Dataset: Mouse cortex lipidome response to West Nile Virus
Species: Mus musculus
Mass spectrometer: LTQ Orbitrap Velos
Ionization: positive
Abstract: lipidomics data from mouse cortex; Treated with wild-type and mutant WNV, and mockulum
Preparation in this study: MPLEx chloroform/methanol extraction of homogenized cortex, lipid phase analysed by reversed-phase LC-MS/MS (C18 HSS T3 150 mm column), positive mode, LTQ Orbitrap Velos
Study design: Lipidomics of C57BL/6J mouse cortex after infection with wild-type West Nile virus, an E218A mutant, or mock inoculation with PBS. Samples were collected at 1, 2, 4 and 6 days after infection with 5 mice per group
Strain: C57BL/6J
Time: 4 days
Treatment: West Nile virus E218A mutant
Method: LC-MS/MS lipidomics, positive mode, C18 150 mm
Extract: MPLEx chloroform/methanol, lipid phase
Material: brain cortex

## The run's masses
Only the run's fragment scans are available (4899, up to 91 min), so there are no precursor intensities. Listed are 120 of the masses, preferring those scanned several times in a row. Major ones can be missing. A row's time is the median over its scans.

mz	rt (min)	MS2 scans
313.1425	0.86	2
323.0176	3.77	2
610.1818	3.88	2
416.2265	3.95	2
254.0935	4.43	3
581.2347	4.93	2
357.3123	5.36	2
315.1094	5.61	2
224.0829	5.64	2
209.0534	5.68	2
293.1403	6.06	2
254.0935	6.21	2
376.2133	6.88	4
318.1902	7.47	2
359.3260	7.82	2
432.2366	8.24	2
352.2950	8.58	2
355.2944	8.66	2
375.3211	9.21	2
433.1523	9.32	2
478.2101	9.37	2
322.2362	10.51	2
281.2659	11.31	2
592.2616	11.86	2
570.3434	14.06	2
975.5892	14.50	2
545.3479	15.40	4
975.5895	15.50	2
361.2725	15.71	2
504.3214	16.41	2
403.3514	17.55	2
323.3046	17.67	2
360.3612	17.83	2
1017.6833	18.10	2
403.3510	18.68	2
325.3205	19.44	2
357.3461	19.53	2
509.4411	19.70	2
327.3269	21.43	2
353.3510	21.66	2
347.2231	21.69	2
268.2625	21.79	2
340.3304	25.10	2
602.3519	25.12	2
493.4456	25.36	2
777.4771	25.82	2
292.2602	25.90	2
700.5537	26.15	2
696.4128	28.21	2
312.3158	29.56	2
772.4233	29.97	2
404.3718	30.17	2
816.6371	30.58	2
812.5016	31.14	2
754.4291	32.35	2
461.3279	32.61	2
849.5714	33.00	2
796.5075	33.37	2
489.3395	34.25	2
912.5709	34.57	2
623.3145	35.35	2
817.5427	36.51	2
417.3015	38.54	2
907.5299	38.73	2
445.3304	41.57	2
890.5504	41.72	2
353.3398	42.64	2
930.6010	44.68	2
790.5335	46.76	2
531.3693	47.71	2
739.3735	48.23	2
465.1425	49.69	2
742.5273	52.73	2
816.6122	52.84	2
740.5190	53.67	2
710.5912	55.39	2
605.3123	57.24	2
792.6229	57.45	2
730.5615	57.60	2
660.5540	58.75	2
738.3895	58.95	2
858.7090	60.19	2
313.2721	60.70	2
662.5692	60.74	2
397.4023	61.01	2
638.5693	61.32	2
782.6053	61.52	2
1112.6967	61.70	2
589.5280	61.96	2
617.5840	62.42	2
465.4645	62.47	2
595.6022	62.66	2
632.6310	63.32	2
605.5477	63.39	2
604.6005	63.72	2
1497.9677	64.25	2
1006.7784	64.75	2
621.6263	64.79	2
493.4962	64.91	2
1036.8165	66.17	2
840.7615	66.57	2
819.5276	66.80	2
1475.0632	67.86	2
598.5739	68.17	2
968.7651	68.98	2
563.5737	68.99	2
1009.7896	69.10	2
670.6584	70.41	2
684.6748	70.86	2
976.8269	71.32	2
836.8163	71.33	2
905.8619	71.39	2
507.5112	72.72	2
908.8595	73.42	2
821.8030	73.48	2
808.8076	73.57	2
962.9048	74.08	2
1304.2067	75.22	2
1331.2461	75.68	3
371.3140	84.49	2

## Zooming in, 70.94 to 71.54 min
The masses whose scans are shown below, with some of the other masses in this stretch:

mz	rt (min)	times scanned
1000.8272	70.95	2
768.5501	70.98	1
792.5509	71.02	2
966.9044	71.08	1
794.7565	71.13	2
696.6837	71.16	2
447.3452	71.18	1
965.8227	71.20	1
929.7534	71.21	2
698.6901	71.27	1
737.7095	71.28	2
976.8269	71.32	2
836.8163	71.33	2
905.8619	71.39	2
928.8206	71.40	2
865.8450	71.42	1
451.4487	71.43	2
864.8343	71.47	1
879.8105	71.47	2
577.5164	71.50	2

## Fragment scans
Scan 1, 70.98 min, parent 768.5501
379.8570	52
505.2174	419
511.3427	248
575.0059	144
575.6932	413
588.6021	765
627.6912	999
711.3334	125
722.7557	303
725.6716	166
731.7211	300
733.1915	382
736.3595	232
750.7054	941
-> Ion formula probably C43H79NO8P+.

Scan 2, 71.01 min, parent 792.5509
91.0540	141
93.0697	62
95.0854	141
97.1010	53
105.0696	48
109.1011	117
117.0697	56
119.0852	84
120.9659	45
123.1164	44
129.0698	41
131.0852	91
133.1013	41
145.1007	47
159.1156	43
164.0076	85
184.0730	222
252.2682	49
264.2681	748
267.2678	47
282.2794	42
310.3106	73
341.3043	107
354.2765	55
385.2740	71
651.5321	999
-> Ion formula C45H79NO8P+; adduct and structure open.
Annotated peaks: 91.0540 C7H7+ | 93.0697 C7H9+ | 95.0854 C7H11+ | 97.1010 C7H13+ | 105.0696 C8H9+ | 109.1011 C8H13+ | 117.0697 C9H9+ | 119.0852 C9H11+ | 123.1164 C9H15+ | 129.0698 C10H9+ | 131.0852 C10H11+ | 133.1013 C10H13+ | 145.1007 C11H13+ | 159.1156 C12H15+ | 184.0730 C5H15NO4P+ | 252.2682 C17H34N+ | 264.2681 C18H34N+ | 267.2678 C18H35O+ | 282.2794 C18H36NO+ | 310.3106 C20H40NO+ | 341.3043 C21H41O3+ | 354.2765 C17H41NO4P+ | 385.2740 C25H37O3+

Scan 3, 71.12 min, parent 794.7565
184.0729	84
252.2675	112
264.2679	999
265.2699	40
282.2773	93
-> Likely formula C50H99NO5 ([M+H]+, ion C50H100NO5+).
Chance of each structure for C50H99NO5 [M+H]+: 0.17 CCCCCCCCCCCCCC=CC(O)C(CO)NC(=O)CCCCCCCCCCCCCCCOCCCCCCCCCCCCCCCCO | 0.04 CCCCCCCCCCCCCC=CC(O)C(CO)NC(=O)CCCCCCCCCCCCCCCCCCCCCCCCCCCCCOCCO (in silico) | 0.79 something else
Annotated peaks: 252.2675 C17H34N+ | 264.2679 C18H34N+

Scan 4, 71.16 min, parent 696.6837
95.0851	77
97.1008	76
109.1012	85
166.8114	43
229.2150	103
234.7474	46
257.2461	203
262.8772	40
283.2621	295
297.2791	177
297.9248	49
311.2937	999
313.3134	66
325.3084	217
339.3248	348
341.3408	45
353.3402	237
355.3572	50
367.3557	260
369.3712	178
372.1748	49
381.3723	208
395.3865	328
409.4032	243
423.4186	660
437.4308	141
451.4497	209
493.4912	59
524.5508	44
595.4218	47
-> Likely formula C44H86O4 ([M+NH4]+, ion C44H90NO4+).
Annotated peaks: 95.0851 C7H11+ | 97.1008 C7H13+ | 109.1012 C8H13+ | 229.2150 C14H29O2+ | 257.2461 C16H33O2+ | 283.2621 C18H35O2+ | 297.2791 C19H37O2+ | 311.2937 C20H39O2+ | 325.3084 C21H41O2+ | 339.3248 C22H43O2+ | 341.3408 C22H45O2+ | 353.3402 C23H45O2+ | 355.3572 C23H47O2+ | 367.3557 C24H47O2+ | 369.3712 C24H49O2+ | 381.3723 C25H49O2+ | 395.3865 C26H51O2+ | 409.4032 C27H53O2+ | 423.4186 C28H55O2+ | 451.4497 C30H59O2+

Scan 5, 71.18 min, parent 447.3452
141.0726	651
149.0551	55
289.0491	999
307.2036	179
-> Ion formula probably C28H47O4+. This scan alone may not settle the call. Much of the strong signal is not assigned to this ion.

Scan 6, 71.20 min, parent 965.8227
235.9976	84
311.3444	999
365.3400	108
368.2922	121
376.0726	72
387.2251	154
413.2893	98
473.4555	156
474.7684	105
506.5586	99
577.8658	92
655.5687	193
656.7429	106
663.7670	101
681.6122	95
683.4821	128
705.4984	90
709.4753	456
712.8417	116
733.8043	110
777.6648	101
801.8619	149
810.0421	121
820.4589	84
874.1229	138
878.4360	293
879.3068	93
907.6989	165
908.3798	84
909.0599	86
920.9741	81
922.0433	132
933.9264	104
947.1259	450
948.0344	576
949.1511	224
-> Ion formula probably C61H109N2O6+. This ion alone may not settle the call.

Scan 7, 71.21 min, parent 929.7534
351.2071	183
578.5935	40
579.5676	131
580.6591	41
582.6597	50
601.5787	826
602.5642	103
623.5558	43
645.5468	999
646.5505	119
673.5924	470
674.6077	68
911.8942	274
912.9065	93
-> Ion formula probably C59H102NaO6+.
Annotated peaks: 579.5676 C38H75O3+ | 602.5642 C40H74O3+• | 623.5558 C37H76NaO5+ | 645.5468 C41H73O5+ | 673.5924 C47H77O2+

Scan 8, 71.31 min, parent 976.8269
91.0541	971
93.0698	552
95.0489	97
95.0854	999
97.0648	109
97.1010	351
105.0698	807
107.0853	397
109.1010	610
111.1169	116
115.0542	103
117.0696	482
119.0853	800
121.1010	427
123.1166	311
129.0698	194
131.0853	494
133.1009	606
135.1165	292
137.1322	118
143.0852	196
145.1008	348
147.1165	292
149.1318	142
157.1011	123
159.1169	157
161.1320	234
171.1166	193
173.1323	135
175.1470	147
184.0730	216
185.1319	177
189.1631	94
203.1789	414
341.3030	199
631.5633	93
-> Ion formula probably C63H110NO6+.
Annotated peaks: 91.0541 C7H7+ | 93.0698 C7H9+ | 95.0489 C6H7O+ | 95.0854 C7H11+ | 97.0648 C6H9O+ | 97.1010 C7H13+ | 105.0698 C8H9+ | 107.0853 C8H11+ | 109.1010 C8H13+ | 111.1169 C8H15+ | 115.0542 C9H7+ | 117.0696 C9H9+ | 119.0853 C9H11+ | 121.1010 C9H13+ | 123.1166 C9H15+ | 129.0698 C10H9+ | 131.0853 C10H11+ | 133.1009 C10H13+ | 135.1165 C10H15+ | 137.1322 C10H17+ | 143.0852 C11H11+ | 145.1008 C11H13+ | 147.1165 C11H15+ | 149.1318 C11H17+ | 157.1011 C12H13+ | 159.1169 C12H15+ | 161.1320 C12H17+ | 171.1166 C13H15+ | 173.1323 C13H17+ | 175.1470 C13H19+ | 185.1319 C14H17+ | 189.1631 C14H21+ | 203.1789 C15H23+ | 341.3030 C21H41O3+ | 631.5633 C41H75O4+

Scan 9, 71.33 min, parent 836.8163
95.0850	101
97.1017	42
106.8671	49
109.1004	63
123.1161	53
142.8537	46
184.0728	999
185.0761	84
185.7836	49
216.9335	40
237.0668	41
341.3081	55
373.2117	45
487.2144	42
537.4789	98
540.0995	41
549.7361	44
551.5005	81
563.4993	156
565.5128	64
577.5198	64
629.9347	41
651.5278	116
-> Fragments with one fitting formula: 123.1161 C9H15+, 109.1004 C8H13+, 95.0850 C7H11+.

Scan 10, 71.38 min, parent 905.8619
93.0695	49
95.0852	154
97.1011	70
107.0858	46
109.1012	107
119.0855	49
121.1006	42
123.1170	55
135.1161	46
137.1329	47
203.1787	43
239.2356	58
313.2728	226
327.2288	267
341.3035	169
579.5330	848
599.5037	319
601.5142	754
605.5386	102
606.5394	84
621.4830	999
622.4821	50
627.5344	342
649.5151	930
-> Ion formula probably C57H113N2O5+. This ion alone may not settle the call.

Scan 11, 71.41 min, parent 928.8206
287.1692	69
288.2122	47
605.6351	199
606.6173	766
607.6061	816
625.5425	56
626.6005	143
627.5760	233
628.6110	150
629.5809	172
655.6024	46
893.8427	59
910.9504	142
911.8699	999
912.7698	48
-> Ion formula probably C59H108NO6+. What was isolated is the M+2 isotope of that ion.

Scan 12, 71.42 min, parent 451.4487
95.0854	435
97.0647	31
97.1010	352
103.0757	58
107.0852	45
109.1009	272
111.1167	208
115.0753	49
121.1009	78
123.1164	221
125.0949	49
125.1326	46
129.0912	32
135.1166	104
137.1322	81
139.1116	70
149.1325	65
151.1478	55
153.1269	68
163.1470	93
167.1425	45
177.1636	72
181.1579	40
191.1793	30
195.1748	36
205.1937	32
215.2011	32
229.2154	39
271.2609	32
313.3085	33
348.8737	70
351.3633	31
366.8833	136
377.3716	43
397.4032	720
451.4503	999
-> Ion formula probably C30H59O2+. This scan alone may not settle the call.
Chance of each structure for C30H58O2 [M+H]+: 0.07 Cetyl myristoleate, CCCCC=CCCCCCCCC(=O)OCCCCCCCCCCCCCCCC | 0.03 Lauryl oleate, CCCCCCCCC=CCCCCCCCC(=O)OCCCCCCCCCCCC | 0.90 something else
Annotated peaks: 95.0854 C7H11+ | 97.0647 C6H9O+ | 97.1010 C7H13+ | 103.0757 C5H11O2+ | 107.0852 C8H11+ | 109.1009 C8H13+ | 111.1167 C8H15+ | 115.0753 C6H11O2+ | 121.1009 C9H13+ | 123.1164 C9H15+ | 125.1326 C9H17+ | 129.0912 C7H13O2+ | 135.1166 C10H15+ | 137.1322 C10H17+ | 139.1116 C9H15O+ | 149.1325 C11H17+ | 151.1478 C11H19+ | 153.1269 C10H17O+ | 163.1470 C12H19+ | 167.1425 C11H19O+ | 177.1636 C13H21+ | 181.1579 C12H21O+ | 191.1793 C14H23+ | 195.1748 C13H23O+ | 215.2011 C13H27O2+ | 229.2154 C14H29O2+ | 313.3085 C20H41O2+ (C10H18 lost) | 397.4032 C26H53O2+ (C4H6 lost) | 451.4503 precursor

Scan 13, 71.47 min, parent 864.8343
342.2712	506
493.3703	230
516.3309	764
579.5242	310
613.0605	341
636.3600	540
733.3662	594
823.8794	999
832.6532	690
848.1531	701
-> Ion formula probably C55H110NO5+.

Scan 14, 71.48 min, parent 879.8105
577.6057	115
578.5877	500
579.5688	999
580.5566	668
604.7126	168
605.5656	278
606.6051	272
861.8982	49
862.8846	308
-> Ion formula probably C54H107N2O6+. This scan alone may not settle the call.
Annotated peaks: 578.5877 C38H76NO2+ | 579.5688 C38H75O3+

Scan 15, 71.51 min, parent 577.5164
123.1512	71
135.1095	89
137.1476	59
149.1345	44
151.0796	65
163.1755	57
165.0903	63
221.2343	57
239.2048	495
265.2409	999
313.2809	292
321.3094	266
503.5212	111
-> Ion formula C37H69O4+; adduct and structure open. This scan alone may not settle the call.

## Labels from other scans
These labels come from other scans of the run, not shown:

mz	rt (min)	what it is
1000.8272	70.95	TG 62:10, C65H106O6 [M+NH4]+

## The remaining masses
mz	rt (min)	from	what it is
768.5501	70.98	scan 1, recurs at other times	tentatively C43H79NO8P+ (perhaps background, or a peak's tail)
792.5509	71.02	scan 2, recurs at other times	C45H79NO8P+ (perhaps background, or a peak's tail)
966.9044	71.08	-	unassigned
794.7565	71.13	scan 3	probably C50H99NO5 [M+H]+
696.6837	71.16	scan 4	probably C44H86O4 [M+NH4]+
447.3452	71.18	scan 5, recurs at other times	tentatively C28H47O4+ (the spectrum may be mixed) (perhaps background, or a peak's tail)
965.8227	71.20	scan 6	tentatively C61H109N2O6+
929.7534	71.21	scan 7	tentatively C59H102NaO6+
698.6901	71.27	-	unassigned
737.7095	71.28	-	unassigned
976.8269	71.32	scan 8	tentatively C63H110NO6+
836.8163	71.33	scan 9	unassigned
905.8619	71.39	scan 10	tentatively C57H113N2O5+
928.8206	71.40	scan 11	perhaps an isotope peak of C59H108NO6+
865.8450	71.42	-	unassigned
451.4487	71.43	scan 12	tentatively C30H59O2+
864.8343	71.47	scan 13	tentatively C55H110NO5+
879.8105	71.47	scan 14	tentatively C54H107N2O6+
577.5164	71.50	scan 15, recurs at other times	probably C37H69O4+ (perhaps background, or a peak's tail)